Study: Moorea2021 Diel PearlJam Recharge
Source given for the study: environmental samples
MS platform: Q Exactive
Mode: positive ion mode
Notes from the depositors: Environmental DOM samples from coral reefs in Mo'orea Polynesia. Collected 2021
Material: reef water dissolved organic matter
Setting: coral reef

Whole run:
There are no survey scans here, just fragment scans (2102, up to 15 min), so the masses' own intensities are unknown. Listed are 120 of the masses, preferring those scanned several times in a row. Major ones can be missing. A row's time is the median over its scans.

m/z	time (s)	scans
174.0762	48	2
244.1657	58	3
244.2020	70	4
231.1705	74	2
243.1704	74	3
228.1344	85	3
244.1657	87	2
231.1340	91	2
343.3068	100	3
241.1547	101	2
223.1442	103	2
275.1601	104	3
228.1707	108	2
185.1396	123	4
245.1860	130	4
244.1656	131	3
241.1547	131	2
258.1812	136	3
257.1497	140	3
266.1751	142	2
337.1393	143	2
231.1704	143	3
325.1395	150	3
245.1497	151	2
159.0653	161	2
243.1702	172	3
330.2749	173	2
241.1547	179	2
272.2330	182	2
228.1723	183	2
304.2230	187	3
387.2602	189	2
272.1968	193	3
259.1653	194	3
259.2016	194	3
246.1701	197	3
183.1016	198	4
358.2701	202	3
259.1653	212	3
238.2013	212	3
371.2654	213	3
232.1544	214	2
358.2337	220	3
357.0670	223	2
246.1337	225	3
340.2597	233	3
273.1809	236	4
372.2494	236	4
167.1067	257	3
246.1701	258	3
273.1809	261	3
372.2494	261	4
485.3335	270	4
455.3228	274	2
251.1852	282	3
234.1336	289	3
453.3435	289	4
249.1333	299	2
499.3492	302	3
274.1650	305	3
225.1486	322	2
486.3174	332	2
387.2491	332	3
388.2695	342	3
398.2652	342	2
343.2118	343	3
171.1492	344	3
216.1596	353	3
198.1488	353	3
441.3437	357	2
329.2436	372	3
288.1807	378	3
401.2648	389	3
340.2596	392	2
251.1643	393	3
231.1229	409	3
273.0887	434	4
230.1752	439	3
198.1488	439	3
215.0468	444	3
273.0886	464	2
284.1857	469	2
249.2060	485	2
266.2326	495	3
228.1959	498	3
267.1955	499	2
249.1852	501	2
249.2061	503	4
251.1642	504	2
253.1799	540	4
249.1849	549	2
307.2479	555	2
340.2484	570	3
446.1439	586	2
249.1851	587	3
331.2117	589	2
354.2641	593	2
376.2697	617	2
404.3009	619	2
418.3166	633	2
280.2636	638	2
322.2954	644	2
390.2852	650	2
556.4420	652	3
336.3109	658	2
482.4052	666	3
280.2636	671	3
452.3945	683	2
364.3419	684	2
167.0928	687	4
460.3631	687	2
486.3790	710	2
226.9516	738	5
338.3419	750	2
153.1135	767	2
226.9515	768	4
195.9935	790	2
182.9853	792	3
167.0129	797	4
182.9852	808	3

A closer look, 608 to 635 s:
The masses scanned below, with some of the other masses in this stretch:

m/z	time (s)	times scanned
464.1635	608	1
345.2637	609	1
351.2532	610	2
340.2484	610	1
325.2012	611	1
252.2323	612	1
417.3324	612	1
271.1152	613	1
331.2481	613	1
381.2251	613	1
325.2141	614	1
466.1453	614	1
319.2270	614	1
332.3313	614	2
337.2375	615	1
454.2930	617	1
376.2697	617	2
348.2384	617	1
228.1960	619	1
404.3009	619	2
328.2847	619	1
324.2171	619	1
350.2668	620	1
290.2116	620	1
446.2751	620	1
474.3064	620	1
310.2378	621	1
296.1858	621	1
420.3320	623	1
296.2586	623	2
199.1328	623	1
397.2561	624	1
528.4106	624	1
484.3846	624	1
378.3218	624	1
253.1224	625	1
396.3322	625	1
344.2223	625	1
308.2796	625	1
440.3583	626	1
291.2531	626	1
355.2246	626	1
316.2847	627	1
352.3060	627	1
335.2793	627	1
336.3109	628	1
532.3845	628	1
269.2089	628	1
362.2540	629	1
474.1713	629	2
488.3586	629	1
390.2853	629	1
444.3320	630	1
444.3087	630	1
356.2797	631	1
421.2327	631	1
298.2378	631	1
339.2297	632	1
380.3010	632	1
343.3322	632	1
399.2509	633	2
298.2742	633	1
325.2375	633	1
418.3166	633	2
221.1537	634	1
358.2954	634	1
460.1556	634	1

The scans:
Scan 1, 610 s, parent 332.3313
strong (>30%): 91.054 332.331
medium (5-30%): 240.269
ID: [M]+ of C23H42N: Benzyl-dimethyl-tetradecylammonium, CCCCCCCCCCCCCC[N+](C)(C)Cc1ccccc1, or an isomer much like it. Likely class: Benzene and substituted derivatives.
Assigned peaks:
- m/z 91.054 C7H7+
- m/z 240.269 C16H34N+ loss of C7H8
- m/z 332.331 precursor

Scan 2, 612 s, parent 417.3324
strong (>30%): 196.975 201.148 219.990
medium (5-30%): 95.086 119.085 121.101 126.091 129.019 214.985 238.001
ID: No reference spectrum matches. No confident formula. Small ions: 129.019 C5H5O4+, 126.091 C7H12NO+, 121.101 C9H13+, 119.085 C9H11+, 95.086 C7H11+.

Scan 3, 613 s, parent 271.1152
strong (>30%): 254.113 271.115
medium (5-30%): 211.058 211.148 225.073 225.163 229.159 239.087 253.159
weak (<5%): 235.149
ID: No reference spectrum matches. Formula candidates: C17H19OS+, score 0.69. If C17H19OS+: assigned ions: 225.073 C15H13S+, 211.148 C16H19+, 211.058 C14H11S+. Losses from the precursor: C2H6O to 225.073.

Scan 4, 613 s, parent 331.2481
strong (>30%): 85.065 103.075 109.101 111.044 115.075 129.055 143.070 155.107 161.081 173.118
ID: C18H35O5+; most likely C18H34O5 as [M+H]+. No structure assigned.
Assigned peaks:
- m/z 85.065 C5H9O+
- m/z 103.075 C5H11O2+
- m/z 109.101 C8H13+
- m/z 111.044 C6H7O2+
- m/z 115.075 C6H11O2+
- m/z 129.055 C6H9O3+
- m/z 143.070 C7H11O3+ loss of C11H24O2
- m/z 155.107 C9H15O2+ loss of C9H20O3
- m/z 161.081 C7H13O4+ loss of C11H22O
- m/z 173.118 C9H17O3+ loss of C9H18O2

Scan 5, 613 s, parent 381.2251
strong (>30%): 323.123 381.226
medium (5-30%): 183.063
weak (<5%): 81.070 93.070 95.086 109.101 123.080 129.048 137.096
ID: Composition C19H34NaO6+; not identified further. This ion alone may not settle the call.

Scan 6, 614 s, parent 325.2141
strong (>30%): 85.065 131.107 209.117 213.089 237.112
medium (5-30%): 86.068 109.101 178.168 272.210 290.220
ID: Ion formula probably C15H34O5P+. This scan alone may not settle the call.
Assigned peaks:
- m/z 85.065 C5H9O+
- m/z 109.101 C8H13+
- m/z 131.107 C7H15O2+ loss of C8H19O3P
- m/z 213.089 C7H18O5P+ loss of C8H16

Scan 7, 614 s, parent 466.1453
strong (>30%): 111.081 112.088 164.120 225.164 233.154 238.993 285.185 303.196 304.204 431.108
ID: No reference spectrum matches. No confident formula. Losses from the precursor: H2O + NH3 to 431.108. Small ions: 111.081 C7H11O+.

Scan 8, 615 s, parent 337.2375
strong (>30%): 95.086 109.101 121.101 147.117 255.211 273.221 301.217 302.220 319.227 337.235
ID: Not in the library, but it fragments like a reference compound (C=CC1(C)CC(O)C2(CCC3C(C)(C(=O)O)CCCC3(C)C2=O)C1) offset by +2.0157 = +H2. Ion C20H33O4+, neutral C20H32O4. The link is tentative.
Assigned peaks:
- m/z 109.101 C8H13+
- m/z 121.101 C9H13+
- m/z 147.117 C11H15+ loss of C9H18O4
- m/z 255.211 C19H27+
- m/z 273.221 C19H29O+ loss of CH2O2 + H2O
- m/z 301.217 C20H29O2+ loss of 2 H2O
- m/z 319.227 C20H31O3+ loss of H2O
- m/z 337.235 precursor

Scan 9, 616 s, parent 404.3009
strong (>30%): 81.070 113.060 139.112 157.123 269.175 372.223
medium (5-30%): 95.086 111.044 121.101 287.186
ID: Ion formula probably C21H42NO6+. This scan alone may not settle the call.
Assigned peaks:
- m/z 81.070 C6H9+
- m/z 95.086 C7H11+
- m/z 111.044 C6H7O2+
- m/z 113.060 C6H9O2+
- m/z 121.101 C9H13+
- m/z 139.112 C9H15O+
- m/z 157.123 C9H17O2+
- m/z 287.186 C15H27O5+ loss of C6H15NO

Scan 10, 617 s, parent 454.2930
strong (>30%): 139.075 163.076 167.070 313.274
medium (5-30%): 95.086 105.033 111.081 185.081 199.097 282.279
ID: Fragments are those of a lysophosphatidylethanolamine. Mass fits LPE 16:0, C21H44NO7P, as [M+H]+.
Assigned peaks:
- m/z 95.086 C7H11+
- m/z 105.033 C7H5O+
- m/z 111.081 C7H11O+
- m/z 139.075 C8H11O2+
- m/z 163.076 C10H11O2+
- m/z 167.070 C9H11O3+
- m/z 185.081 C9H13O4+
- m/z 199.097 C10H15O4+
- m/z 282.279 C18H36NO+ loss of C3H9O6P
- m/z 313.274 C19H37O3+ loss of C2H8NO4P

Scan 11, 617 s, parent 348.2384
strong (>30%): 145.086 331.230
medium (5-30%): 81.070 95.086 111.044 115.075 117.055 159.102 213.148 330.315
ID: C17H34NO6+; most likely C17H30O6 as [M+NH4]+. No structure assigned. This scan alone may not settle the call.
Assigned peaks:
- m/z 81.070 C6H9+
- m/z 95.086 C7H11+
- m/z 111.044 C6H7O2+
- m/z 115.075 C6H11O2+
- m/z 117.055 C5H9O3+
- m/z 145.086 C7H13O3+
- m/z 159.102 C8H15O3+ loss of C9H19NO3
- m/z 213.148 C12H21O3+ loss of C5H13NO3

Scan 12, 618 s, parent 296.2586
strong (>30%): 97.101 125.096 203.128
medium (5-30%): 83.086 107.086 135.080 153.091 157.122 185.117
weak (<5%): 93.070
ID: Composition C18H34NO2+; not identified further.
Assigned peaks:
- m/z 83.086 C6H11+
- m/z 93.070 C7H9+
- m/z 97.101 C7H13+ loss of C11H21NO2
- m/z 107.086 C8H11+ loss of C10H23NO2
- m/z 125.096 C8H13O+ loss of C10H21NO
- m/z 135.080 C9H11O+
- m/z 153.091 C9H13O2+ loss of C9H21N
- m/z 157.122 C9H17O2+ loss of C9H17N

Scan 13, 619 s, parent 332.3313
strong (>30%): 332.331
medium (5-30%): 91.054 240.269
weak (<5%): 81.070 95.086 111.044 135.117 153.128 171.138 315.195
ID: Likely Benzyl-dimethyl-tetradecylammonium, CCCCCCCCCCCCCC[N+](C)(C)Cc1ccccc1 or a close isomer (C23H42N, [M]+). Likely class: Benzene and substituted derivatives.
Assigned peaks:
- m/z 81.070 C6H9+
- m/z 91.054 C7H7+
- m/z 95.086 C7H11+
- m/z 135.117 C10H15+ loss of C13H27N
- m/z 240.269 C16H34N+ loss of C7H8
- m/z 332.331 precursor
Candidates for C23H42N [M]+, with the chance of each:
- Benzyl-dimethyl-tetradecylammonium, CCCCCCCCCCCCCC[N+](C)(C)Cc1ccccc1, p=32%
- something else, p=68%

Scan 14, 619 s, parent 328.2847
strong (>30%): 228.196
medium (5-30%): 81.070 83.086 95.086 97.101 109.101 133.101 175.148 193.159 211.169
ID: Composition C19H38NO3+; not identified further. This scan alone may not settle the call.
Assigned peaks:
- m/z 81.070 C6H9+
- m/z 83.086 C6H11+
- m/z 95.086 C7H11+
- m/z 97.101 C7H13+
- m/z 109.101 C8H13+
- m/z 133.101 C10H13+
- m/z 175.148 C13H19+
- m/z 211.169 C13H23O2+ loss of C6H15NO
- m/z 228.196 C13H26NO2+ loss of C6H12O

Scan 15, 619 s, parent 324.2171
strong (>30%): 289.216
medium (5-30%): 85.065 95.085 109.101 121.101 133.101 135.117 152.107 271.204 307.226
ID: Ion formula probably C18H30NO4+. This spectrum alone may not be enough to confirm it.

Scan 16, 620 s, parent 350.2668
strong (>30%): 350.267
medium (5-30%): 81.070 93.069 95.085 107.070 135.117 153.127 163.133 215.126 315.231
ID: Composition C19H37NNaO3+; not identified further. This ion alone may not settle the call.
Assigned peaks:
- m/z 81.070 C6H9+
- m/z 93.069 C7H9+
- m/z 95.085 C7H11+
- m/z 107.070 C4H11O3+
- m/z 135.117 C10H15+
- m/z 153.127 C10H17O+ loss of C9H20NNaO2
- m/z 163.133 C8H19O3+ loss of C11H18NNa
- m/z 350.267 precursor

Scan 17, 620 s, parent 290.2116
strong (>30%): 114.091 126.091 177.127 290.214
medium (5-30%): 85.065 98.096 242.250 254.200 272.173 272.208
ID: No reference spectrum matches. Formula candidates: C18H28NO2+, score 0.79. If right, neutral C18H27NO2, [M+H]+. If C18H28NO2+: peaks explained: 177.127 C12H17O+, 126.091 C7H12NO+, 114.091 C6H12NO+, 98.096 C6H12N+, 85.065 C5H9O+.

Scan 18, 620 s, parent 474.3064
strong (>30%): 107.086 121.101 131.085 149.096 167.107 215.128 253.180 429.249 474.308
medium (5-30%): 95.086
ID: Ion formula probably C24H44NO8+. This spectrum alone may not be enough to confirm it.
Assigned peaks:
- m/z 95.086 C7H11+
- m/z 107.086 C8H11+
- m/z 121.101 C9H13+
- m/z 131.085 C10H11+
- m/z 149.096 C10H13O+
- m/z 167.107 C10H15O2+
- m/z 215.128 C11H19O4+
- m/z 253.180 C15H25O3+
- m/z 429.249 C22H37O8+ loss of C2H7N
- m/z 474.308 precursor

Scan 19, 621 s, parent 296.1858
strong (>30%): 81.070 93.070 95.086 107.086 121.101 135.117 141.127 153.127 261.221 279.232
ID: Composition C16H26NO4+; not identified further.
Assigned peaks:
- m/z 81.070 C6H9+
- m/z 93.070 C7H9+
- m/z 95.086 C7H11+
- m/z 107.086 C8H11+ loss of C8H15NO4
- m/z 121.101 C9H13+ loss of C7H13NO4
- m/z 135.117 C10H15+ loss of C6H11NO4
- m/z 141.127 C9H17O+ loss of C7H9NO3
- m/z 153.127 C10H17O+ loss of C6H9NO3
Candidates for C16H22O4 [M+NH4]+, with the chance of each:
- 10-oxo-10-phenoxydecanoic acid, O=C(O)CCCCCCCCC(=O)Oc1ccccc1, p=27%
- bis(prop-1-ynyl) decanedioate, CC#COC(=O)CCCCCCCCC(=O)OC#CC, p=6%
- something else, p=67%

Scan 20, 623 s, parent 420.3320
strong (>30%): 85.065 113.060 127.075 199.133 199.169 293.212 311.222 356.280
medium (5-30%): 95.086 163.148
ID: Ion formula probably C22H46NO6+.
Assigned peaks:
- m/z 85.065 C5H9O+
- m/z 95.086 C7H11+
- m/z 113.060 C6H9O2+
- m/z 127.075 C7H11O2+
- m/z 163.148 C12H19+
- m/z 199.133 C11H19O3+
- m/z 199.169 C12H23O2+
- m/z 356.280 C20H38NO4+

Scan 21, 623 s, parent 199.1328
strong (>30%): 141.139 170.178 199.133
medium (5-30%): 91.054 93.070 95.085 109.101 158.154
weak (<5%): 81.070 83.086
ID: Composition C11H19O3+; not identified further.

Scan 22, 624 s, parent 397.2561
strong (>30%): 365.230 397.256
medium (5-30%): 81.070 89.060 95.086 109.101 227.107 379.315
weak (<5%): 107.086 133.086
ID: C20H38NaO6+; most likely C20H38O6 as [M+Na]+. No structure assigned.
Assigned peaks:
- m/z 81.070 C6H9+
- m/z 89.060 C4H9O2+
- m/z 95.086 C7H11+
- m/z 107.086 C8H11+
- m/z 109.101 C8H13+
- m/z 133.086 C6H13O3+
- m/z 365.230 C19H34NaO5+ loss of CH4O
- m/z 397.256 precursor

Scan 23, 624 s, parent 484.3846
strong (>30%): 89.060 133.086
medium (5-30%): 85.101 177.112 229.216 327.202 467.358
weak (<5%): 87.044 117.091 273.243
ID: [M+NH4]+ of C24H50O8; a weak lead is CCCCCCCCCCOCCOCCOCCOCCOCCOCCOCCO or something close to it. Likely class: Organooxygen compounds.
Assigned peaks:
- m/z 85.101 C6H13+
- m/z 89.060 C4H9O2+
- m/z 133.086 C6H13O3+
- m/z 177.112 C8H17O4+
- m/z 229.216 C14H29O2+
- m/z 327.202 C14H31O8+ loss of C10H23N
- m/z 467.358 C24H51O8+ loss of NH3

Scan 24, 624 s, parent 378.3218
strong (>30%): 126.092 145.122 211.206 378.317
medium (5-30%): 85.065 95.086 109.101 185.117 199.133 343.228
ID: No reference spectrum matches. Formula candidates: C20H44NO5+, score 0.47. Small ions: 145.122 C8H17O2+, 126.092 C7H12NO+, 109.101 C8H13+, 95.086 C7H11+, 85.065 C5H9O+.

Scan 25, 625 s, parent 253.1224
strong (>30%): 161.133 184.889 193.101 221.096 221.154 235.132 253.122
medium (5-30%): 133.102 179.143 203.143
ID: Composition C17H17O2+; not identified further. This scan alone may not settle the call.

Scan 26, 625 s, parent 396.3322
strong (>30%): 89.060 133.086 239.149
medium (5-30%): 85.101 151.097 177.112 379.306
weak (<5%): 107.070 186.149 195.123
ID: [M+NH4]+ of C20H42O6; a weak lead is 2-[2-[2-[2-(2-decoxyethoxy)ethoxy]ethoxy]ethoxy]ethanol, CCCCCCCCCCOCCOCCOCCOCCOCCO or something close to it. Likely class: Organooxygen compounds.
Assigned peaks:
- m/z 85.101 C6H13+
- m/z 89.060 C4H9O2+
- m/z 133.086 C6H13O3+
- m/z 151.097 C6H15O4+
- m/z 177.112 C8H17O4+
- m/z 195.123 C8H19O5+
- m/z 239.149 C10H23O6+ loss of C10H23N
- m/z 379.306 C20H43O6+ loss of NH3

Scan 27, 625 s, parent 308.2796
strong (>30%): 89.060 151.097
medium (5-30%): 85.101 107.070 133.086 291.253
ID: [M+NH4]+ of C16H34O4; a weak lead is 2-[2-(2-decoxyethoxy)ethoxy]ethanol, CCCCCCCCCCOCCOCCOCCO or something close to it.
Assigned peaks:
- m/z 85.101 C6H13+
- m/z 107.070 C4H11O3+
- m/z 151.097 C6H15O4+ loss of C10H23N
- m/z 291.253 C16H35O4+ loss of NH3

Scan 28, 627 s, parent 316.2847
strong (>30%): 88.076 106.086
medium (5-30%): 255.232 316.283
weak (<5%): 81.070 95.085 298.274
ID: [M+H]+ of C18H37NO3; a weak lead is N,N-bis(2-hydroxyethyl)tetradecanamide, CCCCCCCCCCCCCC(=O)N(CCO)CCO or something close to it. Likely class: Fatty Acyls.
Assigned peaks:
- m/z 88.076 C4H10NO+
- m/z 106.086 C4H12NO2+
- m/z 255.232 C16H31O2+ loss of C2H7NO
- m/z 316.283 precursor

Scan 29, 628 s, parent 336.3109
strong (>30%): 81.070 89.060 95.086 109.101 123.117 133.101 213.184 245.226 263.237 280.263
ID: C18H42NO4+; most likely C18H38O4 as [M+NH4]+. No structure assigned.
Assigned peaks:
- m/z 81.070 C6H9+
- m/z 95.086 C7H11+
- m/z 109.101 C8H13+
- m/z 123.117 C9H15+
- m/z 133.101 C10H13+

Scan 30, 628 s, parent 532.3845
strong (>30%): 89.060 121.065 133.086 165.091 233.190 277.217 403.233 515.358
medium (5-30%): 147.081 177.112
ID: [M+NH4]+ of C28H50O8, probably CC(C)(C)CC(C)(C)c1ccc(OCCOCCOCCOCCOCCOCCOCCO)cc1. Likely class: Benzene and substituted derivatives.
Assigned peaks:
- m/z 121.065 C8H9O+
- m/z 147.081 C10H11O+
- m/z 165.091 C10H13O2+
- m/z 233.190 C16H25O+ from *CCOc1ccc(C(C)(C)CC(C)(C)C)cc1
- m/z 277.217 C18H29O2+ from *CCOCCOc1ccc(C(C)(C)CC(C)(C)C)cc1
- m/z 403.233 C20H35O8+ from *c1ccc(OCCOCCOCCOCCOCCOCCOCCO)cc1
- m/z 515.358 C28H51O8+ loss of NH3
Candidates for C28H50O8 [M+NH4]+, with the chance of each:
- CC(C)(C)CC(C)(C)c1ccc(OCCOCCOCCOCCOCCOCCOCCO)cc1, p=74%
- something else, p=26%

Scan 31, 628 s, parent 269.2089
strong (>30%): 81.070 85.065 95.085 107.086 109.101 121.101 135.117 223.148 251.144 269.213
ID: Ion formula probably C14H30NaO3+. This ion alone may not settle the call.

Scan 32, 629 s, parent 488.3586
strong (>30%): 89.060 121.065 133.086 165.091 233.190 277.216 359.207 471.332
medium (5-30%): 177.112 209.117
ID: [M+NH4]+ of C26H46O7, probably CC(C)(C)CC(C)(C)c1ccc(OCCOCCOCCOCCOCCOCCO)cc1. Likely class: Benzene and substituted derivatives.
Assigned peaks:
- m/z 121.065 C8H9O+
- m/z 165.091 C10H13O2+
- m/z 209.117 C12H17O3+
- m/z 233.190 C16H25O+ from *CCOc1ccc(C(C)(C)CC(C)(C)C)cc1
- m/z 359.207 C18H31O7+ from *c1ccc(OCCOCCOCCOCCOCCOCCO)cc1
- m/z 471.332 C26H47O7+ loss of NH3
Candidates for C26H46O7 [M+NH4]+, with the chance of each:
- CC(C)(C)CC(C)(C)c1ccc(OCCOCCOCCOCCOCCOCCO)cc1, p=78%
- something else, p=22%

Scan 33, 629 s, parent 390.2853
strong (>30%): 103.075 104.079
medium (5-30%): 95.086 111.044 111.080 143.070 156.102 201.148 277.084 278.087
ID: Ion formula probably C20H40NO6+.
Assigned peaks:
- m/z 95.086 C7H11+
- m/z 103.075 C5H11O2+
- m/z 111.044 C6H7O2+
- m/z 111.080 C7H11O+
- m/z 143.070 C7H11O3+
- m/z 156.102 C8H14NO2+
- m/z 201.148 C11H21O3+ loss of C9H19NO3

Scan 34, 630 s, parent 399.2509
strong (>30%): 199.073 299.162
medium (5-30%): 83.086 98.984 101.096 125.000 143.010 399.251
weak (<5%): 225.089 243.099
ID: Tri(butoxyethyl)phosphate, C18H39O7P, [M+H]+, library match (level 2). SMILES CCCCOCCOP(=O)(OCCOCCCC)OCCOCCCC A positional isomer or stereoisomer could give the same spectrum. (Organic phosphoric acids and derivatives).
Assigned peaks:
- m/z 83.086 C6H11+
- m/z 98.984 H4O4P+
- m/z 101.096 C6H13O+ from *CCOCCCC
- m/z 125.000 C2H6O4P+
- m/z 143.010 C2H8O5P+
- m/z 199.073 C6H16O5P+
- m/z 225.089 C8H18O5P+ loss of C10H22O2
- m/z 243.099 C8H20O6P+ loss of C10H20O
- m/z 299.162 C12H28O6P+ from *OP(=O)(OCCOCCCC)OCCOCCCC
- m/z 399.251 precursor

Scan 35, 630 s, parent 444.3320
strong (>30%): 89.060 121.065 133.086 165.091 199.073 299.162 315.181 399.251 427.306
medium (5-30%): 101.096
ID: [M+NH4]+ of C24H42O6; a weak lead is CC(C)(C)CC(C)(C)c1ccc(OCCOCCOCCOCCOCCO)cc1 or something close to it. Likely class: Benzene and substituted derivatives.
Assigned peaks:
- m/z 101.096 C6H13O+
- m/z 121.065 C8H9O+
- m/z 165.091 C10H13O2+
- m/z 315.181 C16H27O6+ loss of C8H19N
- m/z 427.306 C24H43O6+ loss of NH3
Candidates for C24H42O6 [M+NH4]+, with the chance of each:
- CC(C)(C)CC(C)(C)c1ccc(OCCOCCOCCOCCOCCO)cc1, p=35%
- something else, p=65%

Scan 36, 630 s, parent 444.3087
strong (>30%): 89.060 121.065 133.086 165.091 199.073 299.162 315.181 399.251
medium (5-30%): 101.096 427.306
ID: Ion formula probably C20H47NO7P+. This scan alone may not settle the call.
Assigned peaks:
- m/z 89.060 C4H9O2+
- m/z 101.096 C6H13O+
- m/z 121.065 C8H9O+
- m/z 133.086 C6H13O3+
- m/z 165.091 C10H13O2+
- m/z 199.073 C6H16O5P+
- m/z 299.162 C12H28O6P+ loss of C8H19NO
- m/z 399.251 C18H40O7P+ loss of C2H7N

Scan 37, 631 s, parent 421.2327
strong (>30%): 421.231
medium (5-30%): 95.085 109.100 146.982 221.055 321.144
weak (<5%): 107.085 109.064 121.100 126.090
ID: Comes out with scan 34, and the two masses fit one molecule, C18H39O7P, as [M+H]+ there and [M+Na]+ here. [M+Na]+ of C18H39O7P, probably Tri(butoxyethyl)phosphate, CCCCOCCOP(=O)(OCCOCCCC)OCCOCCCC.
Assigned peaks:
- m/z 95.085 C7H11+
- m/z 107.085 C8H11+
- m/z 109.064 C7H9O+
- m/z 109.100 C8H13+
- m/z 121.100 C9H13+
- m/z 146.982 C2H5NaO4P+
- m/z 221.055 C6H15NaO5P+
- m/z 321.144 C12H27NaO6P+ loss of C6H12O
- m/z 421.231 precursor
Candidates for C18H39O7P [M+Na]+, with the chance of each:
- Tri(butoxyethyl)phosphate, CCCCOCCOP(=O)(OCCOCCCC)OCCOCCCC, p=79%
- tris[2-(2-methylpropoxy)ethyl] phosphate, CC(C)COCCOP(=O)(OCCOCC(C)C)OCCOCC(C)C, p=6%
- tris(6-hydroxyhexyl) phosphate, O=P(OCCCCCCO)(OCCCCCCO)OCCCCCCO, p=4%
- something else, p=11%

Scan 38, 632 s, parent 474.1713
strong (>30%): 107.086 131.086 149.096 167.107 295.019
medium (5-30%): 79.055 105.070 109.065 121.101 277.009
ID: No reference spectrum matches. No confident formula. Small ions: 167.107 C10H15O2+, 149.096 C10H13O+, 131.086 C10H11+, 121.101 C9H13+, 109.065 C7H9O+, 107.086 C8H11+, 105.070 C8H9+, 79.055 C6H7+.

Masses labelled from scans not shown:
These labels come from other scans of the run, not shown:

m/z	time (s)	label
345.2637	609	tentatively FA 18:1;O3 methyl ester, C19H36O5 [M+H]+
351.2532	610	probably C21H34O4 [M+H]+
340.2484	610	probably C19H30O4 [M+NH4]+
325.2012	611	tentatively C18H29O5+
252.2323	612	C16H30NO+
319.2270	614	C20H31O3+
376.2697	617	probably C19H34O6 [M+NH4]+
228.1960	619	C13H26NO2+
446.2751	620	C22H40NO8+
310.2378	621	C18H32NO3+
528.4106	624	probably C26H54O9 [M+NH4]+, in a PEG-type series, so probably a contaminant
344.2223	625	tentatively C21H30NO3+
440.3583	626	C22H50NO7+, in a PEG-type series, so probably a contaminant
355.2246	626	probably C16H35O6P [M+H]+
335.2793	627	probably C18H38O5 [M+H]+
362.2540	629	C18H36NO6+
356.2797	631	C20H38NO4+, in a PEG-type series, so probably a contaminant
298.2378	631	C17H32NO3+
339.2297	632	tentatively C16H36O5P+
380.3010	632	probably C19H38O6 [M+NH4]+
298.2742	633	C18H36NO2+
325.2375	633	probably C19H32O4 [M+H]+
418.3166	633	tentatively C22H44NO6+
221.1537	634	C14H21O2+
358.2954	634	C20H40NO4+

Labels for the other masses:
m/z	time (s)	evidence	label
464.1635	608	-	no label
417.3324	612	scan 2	no label
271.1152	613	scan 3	no label
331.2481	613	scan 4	probably C18H34O5 [M+H]+
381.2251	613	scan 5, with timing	probably [M+Na]+ of the molecule that gives 376.2697 (C19H34O6)
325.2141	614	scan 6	tentatively C15H34O5P+
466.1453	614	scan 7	no label
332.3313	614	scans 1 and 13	Benzyl-dimethyl-tetradecylammonium or an isomer, C23H42N [M]+, usually a lab contaminant
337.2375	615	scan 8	C20H33O4+
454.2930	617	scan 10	LPE 16:0, C21H44NO7P [M+H]+
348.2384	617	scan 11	probably C17H30O6 [M+NH4]+
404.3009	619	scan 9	tentatively C21H42NO6+
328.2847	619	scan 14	probably C19H38NO3+
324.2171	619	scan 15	tentatively C18H30NO4+
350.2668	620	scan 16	probably C19H37NNaO3+
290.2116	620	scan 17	no label
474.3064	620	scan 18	tentatively C24H44NO8+
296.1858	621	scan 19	C16H26NO4+
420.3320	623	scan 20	tentatively C22H46NO6+
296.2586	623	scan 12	C18H34NO2+
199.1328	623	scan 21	probably C11H19O3+
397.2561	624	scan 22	probably C20H38O6 [M+Na]+
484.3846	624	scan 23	tentatively CCCCCCCCCCOCCOCCOCCOCCOCCOCCOCCO or an isomer, C24H50O8 [M+NH4]+, usually a lab contaminant
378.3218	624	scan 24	no label
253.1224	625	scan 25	probably C17H17O2+
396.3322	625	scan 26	tentatively 2-[2-[2-[2-(2-decoxyethoxy)ethoxy]ethoxy]ethoxy]ethanol or an isomer, C20H42O6 [M+NH4]+, usually a lab contaminant
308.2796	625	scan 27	tentatively 2-[2-(2-decoxyethoxy)ethoxy]ethanol or an isomer, C16H34O4 [M+NH4]+, usually a lab contaminant
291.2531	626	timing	probably [M+H]+ of the molecule that gives 308.2796 (tentatively 2-[2-(2-decoxyethoxy)ethoxy]ethanol or an isomer), usually a lab contaminant
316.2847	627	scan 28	tentatively N,N-bis(2-hydroxyethyl)tetradecanamide or an isomer, C18H37NO3 [M+H]+, usually a lab contaminant
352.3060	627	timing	probably [M+NH4]+ of the molecule that gives 335.2793 (C18H38O5)
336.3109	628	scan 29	probably C18H38O4 [M+NH4]+, in a PEG-type series, so probably a contaminant
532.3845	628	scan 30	likely CC(C)(C)CC(C)(C)c1ccc(OCCOCCOCCOCCOCCOCCOCCO)cc1, C28H50O8 [M+NH4]+, usually a lab contaminant
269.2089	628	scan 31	tentatively C14H30NaO3+
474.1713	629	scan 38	no label
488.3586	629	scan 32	likely CC(C)(C)CC(C)(C)c1ccc(OCCOCCOCCOCCOCCOCCO)cc1, C26H46O7 [M+NH4]+, usually a lab contaminant
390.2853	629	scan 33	tentatively C20H40NO6+
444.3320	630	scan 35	tentatively CC(C)(C)CC(C)(C)c1ccc(OCCOCCOCCOCCOCCO)cc1 or an isomer, C24H42O6 [M+NH4]+, usually a lab contaminant
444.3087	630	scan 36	tentatively C20H47NO7P+
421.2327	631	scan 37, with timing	probably [M+Na]+ of the molecule that gives 399.2509 (putatively Tri(butoxyethyl)phosphate), usually a lab contaminant
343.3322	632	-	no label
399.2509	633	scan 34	putatively Tri(butoxyethyl)phosphate, C18H39O7P [M+H]+, usually a lab contaminant
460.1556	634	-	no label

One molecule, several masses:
- At 617 s, 2 masses probably come from one molecule, C19H34O6: 376.2697 [M+NH4]+ and 381.2251 [M+Na]+.
- At 625 s, 2 masses probably come from one molecule, tentatively 2-[2-(2-decoxyethoxy)ethoxy]ethanol or an isomer (C16H34O4), usually a lab contaminant: 308.2796 [M+NH4]+ and 291.2531 [M+H]+.
- At 627 s, 2 masses probably come from one molecule, C18H38O5: 335.2793 [M+H]+ and 352.3060 [M+NH4]+.
- At 633 s, 2 masses probably come from one molecule, putatively Tri(butoxyethyl)phosphate (C18H39O7P), usually a lab contaminant: 399.2509 [M+H]+ and 421.2327 [M+Na]+.